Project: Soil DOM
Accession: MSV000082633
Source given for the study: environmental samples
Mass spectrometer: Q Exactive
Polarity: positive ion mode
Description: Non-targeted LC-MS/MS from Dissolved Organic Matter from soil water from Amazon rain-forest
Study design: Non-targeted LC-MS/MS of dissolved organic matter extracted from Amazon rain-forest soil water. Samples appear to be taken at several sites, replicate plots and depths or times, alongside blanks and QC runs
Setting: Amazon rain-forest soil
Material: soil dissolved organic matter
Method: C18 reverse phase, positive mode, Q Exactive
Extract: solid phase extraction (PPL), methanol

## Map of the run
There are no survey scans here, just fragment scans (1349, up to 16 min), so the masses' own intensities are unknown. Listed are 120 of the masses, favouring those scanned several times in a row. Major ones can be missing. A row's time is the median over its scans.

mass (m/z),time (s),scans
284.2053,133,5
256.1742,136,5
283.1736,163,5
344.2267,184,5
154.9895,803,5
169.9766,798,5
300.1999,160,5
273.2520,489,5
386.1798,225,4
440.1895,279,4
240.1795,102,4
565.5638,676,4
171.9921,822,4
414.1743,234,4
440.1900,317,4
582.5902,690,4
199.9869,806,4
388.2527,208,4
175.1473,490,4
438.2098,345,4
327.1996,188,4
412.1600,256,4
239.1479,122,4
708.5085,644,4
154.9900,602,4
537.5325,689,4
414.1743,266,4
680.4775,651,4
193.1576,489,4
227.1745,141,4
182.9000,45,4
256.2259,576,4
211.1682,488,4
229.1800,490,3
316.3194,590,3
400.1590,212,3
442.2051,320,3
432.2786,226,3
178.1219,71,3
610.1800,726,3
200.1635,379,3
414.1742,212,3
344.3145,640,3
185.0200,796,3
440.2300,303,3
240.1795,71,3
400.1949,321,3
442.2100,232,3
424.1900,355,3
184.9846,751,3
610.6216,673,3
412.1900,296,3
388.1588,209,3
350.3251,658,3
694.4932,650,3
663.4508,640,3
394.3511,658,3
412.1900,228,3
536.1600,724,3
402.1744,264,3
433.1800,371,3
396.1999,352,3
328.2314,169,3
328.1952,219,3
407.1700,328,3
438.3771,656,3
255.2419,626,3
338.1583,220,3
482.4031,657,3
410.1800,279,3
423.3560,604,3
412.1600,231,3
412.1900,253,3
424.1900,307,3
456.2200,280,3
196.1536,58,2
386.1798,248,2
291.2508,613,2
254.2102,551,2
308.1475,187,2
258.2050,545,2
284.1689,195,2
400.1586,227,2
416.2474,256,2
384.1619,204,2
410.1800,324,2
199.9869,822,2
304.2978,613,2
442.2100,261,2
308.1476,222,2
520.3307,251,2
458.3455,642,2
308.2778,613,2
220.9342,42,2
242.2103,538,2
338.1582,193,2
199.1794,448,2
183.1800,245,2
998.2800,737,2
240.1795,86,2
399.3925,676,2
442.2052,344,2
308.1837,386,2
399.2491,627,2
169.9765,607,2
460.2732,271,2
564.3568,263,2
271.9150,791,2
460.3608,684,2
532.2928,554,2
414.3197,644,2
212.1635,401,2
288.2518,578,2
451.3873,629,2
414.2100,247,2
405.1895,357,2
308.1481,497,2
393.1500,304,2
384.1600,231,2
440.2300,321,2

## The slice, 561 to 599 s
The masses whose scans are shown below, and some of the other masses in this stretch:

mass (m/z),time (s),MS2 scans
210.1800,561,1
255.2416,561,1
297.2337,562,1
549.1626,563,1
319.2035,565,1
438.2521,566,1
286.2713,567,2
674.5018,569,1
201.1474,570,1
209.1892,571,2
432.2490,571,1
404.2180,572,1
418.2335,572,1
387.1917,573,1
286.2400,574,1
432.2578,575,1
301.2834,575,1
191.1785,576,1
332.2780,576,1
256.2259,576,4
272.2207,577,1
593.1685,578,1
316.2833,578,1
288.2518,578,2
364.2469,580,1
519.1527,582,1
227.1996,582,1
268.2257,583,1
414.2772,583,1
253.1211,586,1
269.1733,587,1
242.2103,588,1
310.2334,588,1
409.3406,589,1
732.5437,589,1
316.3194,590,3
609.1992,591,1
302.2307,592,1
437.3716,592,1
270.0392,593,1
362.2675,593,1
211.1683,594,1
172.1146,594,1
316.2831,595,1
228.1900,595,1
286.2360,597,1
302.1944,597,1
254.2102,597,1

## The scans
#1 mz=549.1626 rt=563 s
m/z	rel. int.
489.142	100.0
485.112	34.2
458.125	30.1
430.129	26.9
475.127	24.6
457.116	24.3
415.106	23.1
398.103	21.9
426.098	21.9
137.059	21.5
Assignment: Mass differences fit C2H4O2 to 489.142.

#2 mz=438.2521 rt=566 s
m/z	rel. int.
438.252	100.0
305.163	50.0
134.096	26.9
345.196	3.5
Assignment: C29H32N3O+; most likely C29H31N3O as [M+H]+. No structure assigned. Confidence 0.91.
Peak formulas, by exact mass:
- 134.096 C9H12N+
- 305.163 C20H21N2O+
- 345.196 C23H25N2O+ (loss of C6H7N)
- 438.252 C29H32N3O+ precursor

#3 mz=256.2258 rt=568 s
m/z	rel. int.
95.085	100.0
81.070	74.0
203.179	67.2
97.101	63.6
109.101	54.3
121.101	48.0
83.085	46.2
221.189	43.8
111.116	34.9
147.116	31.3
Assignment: Ion formula C15H30NO2+; adduct and structure open. Confidence 0.99.
Peak formulas, by exact mass:
- 81.070 C6H9+
- 83.085 C6H11+
- 95.085 C7H11+
- 97.101 C7H13+
- 109.101 C8H13+
- 111.116 C8H15+
- 121.101 C9H13+
- 203.179 C15H23+ (loss of 2 H2O + NH3)
- 221.189 C15H25O+ (loss of H2O + NH3)

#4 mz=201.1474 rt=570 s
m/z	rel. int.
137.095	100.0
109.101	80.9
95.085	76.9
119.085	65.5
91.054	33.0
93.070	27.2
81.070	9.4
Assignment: Ion formula C11H21O3+; adduct and structure open. Confidence 1.00.
Peak formulas, by exact mass:
- 81.070 C6H9+
- 91.054 C7H7+
- 93.070 C7H9+
- 95.085 C7H11+
- 109.101 C8H13+ (loss of C3H8O3)
- 119.085 C9H11+
- 137.095 C9H13O+

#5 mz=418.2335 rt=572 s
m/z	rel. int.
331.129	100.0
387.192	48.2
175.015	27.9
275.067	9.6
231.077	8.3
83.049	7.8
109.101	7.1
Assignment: Mass differences fit CH5N to 387.192. Tentative formulas, best first: C20H37NO6P+ 0.54. If right, neutral C20H36NO6P, [M+H]+. Under C20H37NO6P+: assigned product ions: 387.192 C19H32O6P+, 331.129 C15H24O6P+, 275.067 C11H16O6P+, 231.077 C10H16O4P+, 175.015 C6H8O4P+, 109.101 C8H13+, 83.049 C5H7O+.

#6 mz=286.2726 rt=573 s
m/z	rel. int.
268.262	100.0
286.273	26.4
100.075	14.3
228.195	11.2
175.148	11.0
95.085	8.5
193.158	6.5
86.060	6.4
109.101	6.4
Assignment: C17H36NO2+; most likely C17H35NO2 as [M+H]+. No structure assigned. Confidence 0.94.
Peak formulas, by exact mass:
- 86.060 C4H8NO+
- 95.085 C7H11+
- 100.075 C5H10NO+
- 109.101 C8H13+
- 228.195 C13H26NO2+ (loss of C4H10)
- 268.262 C17H34NO+ (loss of H2O)
- 286.273 C17H36NO2+ precursor

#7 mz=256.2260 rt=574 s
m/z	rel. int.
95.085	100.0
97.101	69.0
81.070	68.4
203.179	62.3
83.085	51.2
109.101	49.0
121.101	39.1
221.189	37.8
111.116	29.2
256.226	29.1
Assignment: Ion formula C15H30NO2+; adduct and structure open. Confidence 0.99.
Peak formulas, by exact mass:
- 81.070 C6H9+
- 83.085 C6H11+
- 95.085 C7H11+
- 97.101 C7H13+
- 109.101 C8H13+
- 111.116 C8H15+
- 121.101 C9H13+
- 203.179 C15H23+ (loss of 2 H2O + NH3)
- 221.189 C15H25O+ (loss of H2O + NH3)
- 256.226 C15H30NO2+ precursor

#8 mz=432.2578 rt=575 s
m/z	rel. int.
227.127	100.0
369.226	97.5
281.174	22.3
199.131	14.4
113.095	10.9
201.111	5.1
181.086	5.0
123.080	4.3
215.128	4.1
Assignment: Tentative formulas, best first: C21H38NO8+ 0.80. If right, neutral C21H34O8, [M+NH4]+. Under C21H38NO8+: fragments: 369.226 C20H33O6+, 281.174 C16H25O4+, 227.127 C12H19O4+, 215.128 C11H19O4+, 201.111 C10H17O4+, 199.131 C11H19O3+, 181.086 C10H13O3+, 123.080 C8H11O+, 113.095 C7H13O+.

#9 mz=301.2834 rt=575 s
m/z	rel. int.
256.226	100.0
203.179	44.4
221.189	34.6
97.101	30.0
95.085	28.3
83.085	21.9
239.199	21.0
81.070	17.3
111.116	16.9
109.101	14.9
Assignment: Mass differences fit C2H7N to 256.226. Small ions: 111.116 C8H15+, 97.101 C7H13+, 95.085 C7H11+, 83.085 C6H11+, 81.070 C6H9+. Tentative formulas, best first: C17H37N2O2+ 0.29.

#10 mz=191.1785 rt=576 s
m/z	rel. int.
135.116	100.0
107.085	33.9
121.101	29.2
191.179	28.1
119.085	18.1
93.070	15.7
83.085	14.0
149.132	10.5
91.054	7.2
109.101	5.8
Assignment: Ion formula C14H23+; adduct and structure open. Possibly formed in the source. Confidence 1.00.
Peak formulas, by exact mass:
- 83.085 C6H11+
- 91.054 C7H7+
- 93.070 C7H9+ (loss of C7H14)
- 107.085 C8H11+ (loss of C6H12)
- 109.101 C8H13+ (loss of C6H10)
- 119.085 C9H11+ (loss of C5H12)
- 121.101 C9H13+ (loss of C5H10)
- 135.116 C10H15+ (loss of C4H8)
- 149.132 C11H17+ (loss of C3H6)
- 191.179 C14H23+ precursor

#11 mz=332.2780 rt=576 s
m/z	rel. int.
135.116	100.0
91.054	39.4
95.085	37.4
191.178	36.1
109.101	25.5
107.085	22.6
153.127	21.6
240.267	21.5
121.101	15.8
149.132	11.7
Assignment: Ion formula C18H38NO4+; adduct and structure open. Confidence 0.98.
Peak formulas, by exact mass:
- 91.054 C7H7+
- 95.085 C7H11+
- 107.085 C8H11+
- 109.101 C8H13+
- 121.101 C9H13+
- 135.116 C10H15+
- 149.132 C11H17+
- 153.127 C10H17O+
- 240.267 C16H34N+ (loss of C2H4O4)

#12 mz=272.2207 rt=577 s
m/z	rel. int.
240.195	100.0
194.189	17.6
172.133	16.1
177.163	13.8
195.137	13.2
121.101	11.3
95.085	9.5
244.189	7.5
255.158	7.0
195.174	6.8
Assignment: Ion formula C15H30NO3+; adduct and structure open. Confidence 1.00.
Peak formulas, by exact mass:
- 95.085 C7H11+
- 121.101 C9H13+
- 172.133 C9H18NO2+
- 177.163 C13H21+
- 194.189 C13H24N+ (loss of C2H6O3)
- 195.137 C12H19O2+
- 195.174 C13H23O+ (loss of C2H7NO2)
- 240.195 C14H26NO2+ (loss of CH4O)
- 244.189 C13H26NO3+ (loss of C2H4)

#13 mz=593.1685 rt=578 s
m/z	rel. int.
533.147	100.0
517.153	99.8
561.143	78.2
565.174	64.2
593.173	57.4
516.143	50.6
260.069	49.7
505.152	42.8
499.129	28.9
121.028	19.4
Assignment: Mass differences fit CO to 565.174, CH4O to 561.143, C2H4O2 to 533.147.

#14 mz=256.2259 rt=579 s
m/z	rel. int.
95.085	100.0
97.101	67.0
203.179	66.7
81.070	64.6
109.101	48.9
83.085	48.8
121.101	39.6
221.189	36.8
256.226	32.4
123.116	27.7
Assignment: Ion formula C15H30NO2+; adduct and structure open. Confidence 0.99.
Peak formulas, by exact mass:
- 81.070 C6H9+
- 83.085 C6H11+
- 95.085 C7H11+
- 97.101 C7H13+
- 109.101 C8H13+
- 121.101 C9H13+
- 123.116 C9H15+
- 203.179 C15H23+ (loss of 2 H2O + NH3)
- 221.189 C15H25O+ (loss of H2O + NH3)
- 256.226 C15H30NO2+ precursor

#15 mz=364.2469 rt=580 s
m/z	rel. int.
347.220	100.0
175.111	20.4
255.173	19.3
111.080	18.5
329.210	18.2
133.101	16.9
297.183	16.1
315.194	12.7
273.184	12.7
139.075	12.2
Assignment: C21H34NO4+; most likely C21H30O4 as [M+NH4]+. No structure assigned. Confidence 0.99.
Peak formulas, by exact mass:
- 111.080 C7H11O+
- 133.101 C10H13+
- 139.075 C8H11O2+
- 175.111 C12H15O+
- 255.173 C18H23O+
- 273.184 C18H25O2+ (loss of C3H9NO2)
- 297.183 C20H25O2+
- 315.194 C20H27O3+
- 329.210 C21H29O3+ (loss of H2O + NH3)
- 347.220 C21H31O4+ (loss of NH3)

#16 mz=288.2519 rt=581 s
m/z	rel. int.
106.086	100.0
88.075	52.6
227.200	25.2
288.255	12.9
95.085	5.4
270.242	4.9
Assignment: Putatively Lauryl diethanolamide (C16H33NO3, [M+H]+): CCCCCCCCCCCC(=O)N(CCO)CCO Chain, branch and double-bond positions are not determined. Class: Lipids and lipid-like molecules / Fatty Acyls.
Peak formulas, by exact mass:
- 88.075 C4H10NO+
- 95.085 C7H11+
- 106.086 C4H12NO2+
- 227.200 C14H27O2+ (loss of C2H7NO)
- 270.242 C16H32NO2+ (loss of H2O)
- 288.255 C16H34NO3+ precursor

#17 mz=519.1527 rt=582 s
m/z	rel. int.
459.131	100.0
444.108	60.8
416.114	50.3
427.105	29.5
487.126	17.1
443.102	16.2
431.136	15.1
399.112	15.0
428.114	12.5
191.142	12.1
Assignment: Tentatively COC(=O)C(=Cc1ccc(O)cc1)c1[nH]c2ccccc2c1C1=C(C(=O)OC)c2c([nH]c3ccccc23)C1=O or a related isomer (C31H22N2O6, [M+H]+). Confidence 0.51. Class: Cinnamic acids and derivatives.
Candidates for C31H22N2O6 [M+H]+, with the chance of each:
- COC(=O)C(=Cc1ccc(O)cc1)c1[nH]c2ccccc2c1C1=C(C(=O)OC)c2c([nH]c3ccccc23)C1=O: 35%
- COC(=O)C(=Cc1ccc(O)c(OC)c1)c1[nH]c2ccccc2c1C1=C(C=O)c2c([nH]c3ccccc23)C1=O (in silico): 4%
- none of these: 61%
Peak formulas, by exact mass:
- 399.112 C27H15N2O2+
- 416.114 C27H16N2O3+•
- 427.105 C28H15N2O3+ (loss of C3H8O3)
- 428.114 C28H16N2O3+•
- 431.136 C28H19N2O3+ (loss of C3H4O3)
- 443.102 C28H15N2O4+ (loss of C3H8O2)
- 444.108 C28H16N2O4+•
- 459.131 C29H19N2O4+ (loss of C2H4O2)
- 487.126 C30H19N2O5+ (loss of CH4O)

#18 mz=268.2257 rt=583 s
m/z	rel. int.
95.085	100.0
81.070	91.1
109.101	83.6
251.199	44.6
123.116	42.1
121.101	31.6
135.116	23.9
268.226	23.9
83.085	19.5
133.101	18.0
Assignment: Ion formula C16H30NO2+; adduct and structure open. Confidence 0.97.
Peak formulas, by exact mass:
- 81.070 C6H9+
- 83.085 C6H11+
- 95.085 C7H11+
- 109.101 C8H13+
- 121.101 C9H13+
- 123.116 C9H15+
- 133.101 C10H13+
- 135.116 C10H15+
- 251.199 C16H27O2+ (loss of NH3)
- 268.226 C16H30NO2+ precursor

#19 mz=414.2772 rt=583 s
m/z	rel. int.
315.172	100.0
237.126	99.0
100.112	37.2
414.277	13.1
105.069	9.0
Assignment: C29H36NO+; most likely C29H35NO as [M+H]+. No structure assigned. Confidence 0.98. Class: Benzene and substituted derivatives.
Peak formulas, by exact mass:
- 100.112 C6H14N+
- 105.069 C8H9+
- 237.126 C17H17O+
- 315.172 C23H23O+ (loss of C6H13N)
- 414.277 C29H36NO+ precursor

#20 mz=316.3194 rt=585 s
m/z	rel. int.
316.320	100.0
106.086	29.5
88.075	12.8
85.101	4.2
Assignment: Ion formula C19H42NO2+; adduct and structure open. Confidence 1.00.
Peak formulas, by exact mass:
- 85.101 C6H13+
- 316.320 C19H42NO2+ precursor

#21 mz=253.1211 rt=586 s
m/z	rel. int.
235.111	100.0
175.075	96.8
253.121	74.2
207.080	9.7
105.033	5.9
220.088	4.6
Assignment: C17H17O2+; most likely C17H16O2 as [M+H]+. No structure assigned. Confidence 0.99.
Peak formulas, by exact mass:
- 105.033 C7H5O+
- 175.075 C11H11O2+ (loss of C6H6)
- 207.080 C15H11O+ (loss of C2H6O)
- 235.111 C17H15O+ (loss of H2O)
- 253.121 C17H17O2+ precursor

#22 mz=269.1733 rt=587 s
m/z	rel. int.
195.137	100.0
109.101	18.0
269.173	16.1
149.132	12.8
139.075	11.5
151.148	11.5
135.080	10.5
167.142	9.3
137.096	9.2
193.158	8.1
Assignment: C15H25O4+; most likely C15H24O4 as [M+H]+. No structure assigned. Confidence 0.91.
Peak formulas, by exact mass:
- 109.101 C8H13+
- 135.080 C9H11O+
- 137.096 C9H13O+
- 139.075 C8H11O2+
- 149.132 C11H17+
- 151.148 C11H19+
- 167.142 C11H19O+
- 193.158 C13H21O+ (loss of C2H4O3)
- 195.137 C12H19O2+ (loss of C3H6O2)
- 269.173 C15H25O4+ precursor

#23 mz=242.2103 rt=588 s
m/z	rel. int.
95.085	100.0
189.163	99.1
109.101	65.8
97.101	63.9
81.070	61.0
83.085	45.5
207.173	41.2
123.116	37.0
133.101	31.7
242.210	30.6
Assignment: Ion formula C14H28NO2+; adduct and structure open. Confidence 1.00.
Peak formulas, by exact mass:
- 81.070 C6H9+
- 83.085 C6H11+
- 95.085 C7H11+
- 97.101 C7H13+
- 109.101 C8H13+
- 123.116 C9H15+
- 133.101 C10H13+
- 189.163 C14H21+ (loss of 2 H2O + NH3)
- 207.173 C14H23O+ (loss of H2O + NH3)
- 242.210 C14H28NO2+ precursor

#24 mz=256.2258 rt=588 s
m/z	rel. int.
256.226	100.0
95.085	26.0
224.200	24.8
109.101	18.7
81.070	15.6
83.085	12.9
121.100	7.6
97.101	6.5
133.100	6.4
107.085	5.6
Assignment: Ion formula C15H30NO2+; adduct and structure open. Confidence 1.00.
Candidates for C15H29NO2 [M+H]+, with the chance of each:
- COC(=O)CCCCCCCC=CCCCCN (in silico): 19%
- none of these: 81%
Peak formulas, by exact mass:
- 81.070 C6H9+
- 83.085 C6H11+
- 95.085 C7H11+
- 97.101 C7H13+
- 107.085 C8H11+
- 109.101 C8H13+
- 121.100 C9H13+
- 133.100 C10H13+
- 224.200 C14H26NO+ (loss of CH4O)
- 256.226 C15H30NO2+ precursor

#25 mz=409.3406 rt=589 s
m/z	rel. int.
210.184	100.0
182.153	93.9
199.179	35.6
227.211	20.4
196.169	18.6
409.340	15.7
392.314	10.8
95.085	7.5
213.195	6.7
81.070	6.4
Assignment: Ion formula C24H45N2O3+; adduct and structure open. Confidence 0.99.
Peak formulas, by exact mass:
- 81.070 C6H9+
- 95.085 C7H11+
- 182.153 C11H20NO+
- 196.169 C12H22NO+
- 199.179 C11H23N2O+
- 210.184 C13H24NO+
- 213.195 C12H25N2O+
- 227.211 C13H27N2O+
- 392.314 C24H42NO3+ (loss of NH3)
- 409.340 C24H45N2O3+ precursor

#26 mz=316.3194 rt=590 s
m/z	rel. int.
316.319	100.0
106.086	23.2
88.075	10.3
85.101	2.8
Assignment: Ion formula C19H42NO2+; adduct and structure open. Confidence 1.00.
Peak formulas, by exact mass:
- 85.101 C6H13+
- 316.319 C19H42NO2+ precursor

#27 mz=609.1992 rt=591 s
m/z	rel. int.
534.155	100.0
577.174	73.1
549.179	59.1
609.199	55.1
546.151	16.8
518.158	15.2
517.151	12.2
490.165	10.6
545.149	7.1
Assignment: [M+H]+ of C38H28N2O6; best candidate, uncertain: COC(c1ccc(O)cc1)C1(OC)C(=O)C(=C2C(=O)C(=Cc3ccc(O)cc3)c3[nH]c4ccccc4c32)c2c1[nH]c1ccccc21. Confidence 0.66. Class: Indoles and derivatives.
Candidates for C38H28N2O6 [M+H]+, with the chance of each:
- COC(c1ccc(O)cc1)C1(OC)C(=O)C(=C2C(=O)C(=Cc3ccc(O)cc3)c3[nH]c4ccccc4c32)c2c1[nH]c1ccccc21: 66%
- none of these: 34%
Peak formulas, by exact mass:
- 517.151 C35H21N2O3+ (loss of C3H8O3)
- 518.158 C32H24NO6+ (loss of C6H5N)
- 534.155 C35H22N2O4+•
- 545.149 C36H21N2O4+
- 549.179 C36H25N2O4+ (loss of C2H4O2)
- 577.174 C37H25N2O5+ (loss of CH4O)
- 609.199 C38H29N2O6+ precursor

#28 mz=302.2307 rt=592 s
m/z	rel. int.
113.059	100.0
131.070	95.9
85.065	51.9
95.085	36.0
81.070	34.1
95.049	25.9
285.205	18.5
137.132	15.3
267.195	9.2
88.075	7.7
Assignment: Ion formula C16H32NO4+; adduct and structure open. Confidence 1.00.
Peak formulas, by exact mass:
- 81.070 C6H9+
- 85.065 C5H9O+
- 95.049 C6H7O+
- 95.085 C7H11+
- 113.059 C6H9O2+
- 131.070 C6H11O3+
- 137.132 C10H17+
- 267.195 C16H27O3+ (loss of H2O + NH3)
- 285.205 C16H29O4+ (loss of NH3)

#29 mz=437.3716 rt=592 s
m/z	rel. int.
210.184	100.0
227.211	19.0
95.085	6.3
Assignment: Ion formula C26H49N2O3+; adduct and structure open. Confidence 0.98.
Peak formulas, by exact mass:
- 95.085 C7H11+
- 210.184 C13H24NO+
- 227.211 C13H27N2O+

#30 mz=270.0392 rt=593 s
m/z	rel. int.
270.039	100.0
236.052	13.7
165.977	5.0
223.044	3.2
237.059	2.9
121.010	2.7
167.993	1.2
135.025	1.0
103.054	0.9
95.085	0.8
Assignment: C15H12NS2+; most likely C15H11NS2 as [M+H]+. No structure assigned. Confidence 0.89. Class: Benzothiazoles.
Peak formulas, by exact mass:
- 103.054 C8H7+
- 121.010 C7H5S+
- 135.025 C8H7S+
- 165.977 C7H4NS2+
- 167.993 C7H6NS2+
- 223.044 C14H9NS+•
- 236.052 C15H10NS+ (loss of H2S)
- 237.059 C15H11NS+•
- 270.039 C15H12NS2+ precursor

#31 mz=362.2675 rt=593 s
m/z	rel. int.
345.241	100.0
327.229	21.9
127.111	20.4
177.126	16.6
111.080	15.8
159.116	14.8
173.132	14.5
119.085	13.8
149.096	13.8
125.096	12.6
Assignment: Ion formula C22H36NO3+; adduct and structure open. Confidence 1.00.
Peak formulas, by exact mass:
- 111.080 C7H11O+
- 119.085 C9H11+
- 125.096 C8H13O+
- 127.111 C8H15O+
- 149.096 C10H13O+
- 159.116 C12H15+
- 173.132 C13H17+
- 177.126 C12H17O+
- 327.229 C22H31O2+ (loss of H2O + NH3)
- 345.241 C22H33O3+ (loss of NH3)

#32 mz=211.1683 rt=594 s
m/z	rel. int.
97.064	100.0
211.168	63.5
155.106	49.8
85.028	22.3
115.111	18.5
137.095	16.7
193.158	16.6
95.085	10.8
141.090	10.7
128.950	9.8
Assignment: Ion formula C13H23O2+; adduct and structure open. Confidence 1.00.
Peak formulas, by exact mass:
- 85.028 C4H5O2+
- 95.085 C7H11+
- 97.064 C6H9O+
- 115.111 C7H15O+ (loss of C6H8O)
- 137.095 C9H13O+ (loss of C4H10O)
- 141.090 C8H13O2+ (loss of C5H10)
- 155.106 C9H15O2+ (loss of C4H8)
- 193.158 C13H21O+ (loss of H2O)
- 211.168 C13H23O2+ precursor

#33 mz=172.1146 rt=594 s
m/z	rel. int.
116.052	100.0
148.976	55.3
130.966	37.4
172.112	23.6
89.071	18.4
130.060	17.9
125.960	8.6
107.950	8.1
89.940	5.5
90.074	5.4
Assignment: Tentative composition C9H18NS+. The call may need more than this one scan.

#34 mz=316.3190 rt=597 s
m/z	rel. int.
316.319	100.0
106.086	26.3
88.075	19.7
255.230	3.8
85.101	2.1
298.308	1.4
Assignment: Ion formula C19H42NO2+; adduct and structure open. Confidence 1.00.
Peak formulas, by exact mass:
- 85.101 C6H13+
- 298.308 C19H40NO+ (loss of H2O)
- 316.319 C19H42NO2+ precursor

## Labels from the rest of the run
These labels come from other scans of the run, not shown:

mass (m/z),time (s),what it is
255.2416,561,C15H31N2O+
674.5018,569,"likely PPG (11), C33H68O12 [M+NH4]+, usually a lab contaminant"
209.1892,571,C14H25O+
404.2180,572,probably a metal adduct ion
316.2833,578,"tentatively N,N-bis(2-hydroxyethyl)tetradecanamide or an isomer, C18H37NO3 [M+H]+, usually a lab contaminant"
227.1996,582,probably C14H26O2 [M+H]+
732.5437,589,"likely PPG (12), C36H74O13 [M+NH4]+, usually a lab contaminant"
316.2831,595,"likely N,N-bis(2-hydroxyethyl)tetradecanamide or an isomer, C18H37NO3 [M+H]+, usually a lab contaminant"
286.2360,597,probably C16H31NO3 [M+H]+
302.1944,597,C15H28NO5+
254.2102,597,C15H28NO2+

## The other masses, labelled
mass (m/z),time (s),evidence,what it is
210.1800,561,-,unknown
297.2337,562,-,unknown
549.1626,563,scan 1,unknown
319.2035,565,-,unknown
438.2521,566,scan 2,probably C29H31N3O [M+H]+
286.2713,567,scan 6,probably C17H35NO2 [M+H]+
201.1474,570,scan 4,C11H21O3+
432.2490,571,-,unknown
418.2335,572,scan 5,unknown
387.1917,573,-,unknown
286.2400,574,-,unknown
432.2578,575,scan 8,unknown
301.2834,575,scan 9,unknown
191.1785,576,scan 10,C14H23+
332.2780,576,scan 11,C18H38NO4+
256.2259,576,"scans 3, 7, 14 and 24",C15H30NO2+
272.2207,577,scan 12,C15H30NO3+
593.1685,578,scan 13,unknown
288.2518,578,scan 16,"putatively Lauryl diethanolamide or an isomer, C16H33NO3 [M+H]+, usually a lab contaminant"
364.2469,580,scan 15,probably C21H30O4 [M+NH4]+
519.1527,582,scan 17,"tentatively COC(=O)C(=Cc1ccc(O)cc1)c1[nH]c2ccccc2c1C1=C(C(=O)OC)c2c([nH]c3ccccc23)C1=O or an isomer, C31H22N2O6 [M+H]+"
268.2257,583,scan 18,C16H30NO2+
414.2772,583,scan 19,probably C29H35NO [M+H]+
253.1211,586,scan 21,probably C17H16O2 [M+H]+
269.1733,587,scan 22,probably C15H24O4 [M+H]+
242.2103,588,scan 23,C14H28NO2+
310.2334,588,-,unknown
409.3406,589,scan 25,C24H45N2O3+
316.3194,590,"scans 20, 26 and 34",C19H42NO2+
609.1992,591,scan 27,"tentatively COC(c1ccc(O)cc1)C1(OC)C(=O)C(=C2C(=O)C(=Cc3ccc(O)cc3)c3[nH]c4ccccc4c32)c2c1[nH]c1ccccc21, C38H28N2O6 [M+H]+"
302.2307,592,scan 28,C16H32NO4+
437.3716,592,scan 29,C26H49N2O3+
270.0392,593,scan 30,probably C15H11NS2 [M+H]+
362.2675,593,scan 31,C22H36NO3+
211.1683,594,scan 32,C13H23O2+
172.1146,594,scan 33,tentatively C9H18NS+
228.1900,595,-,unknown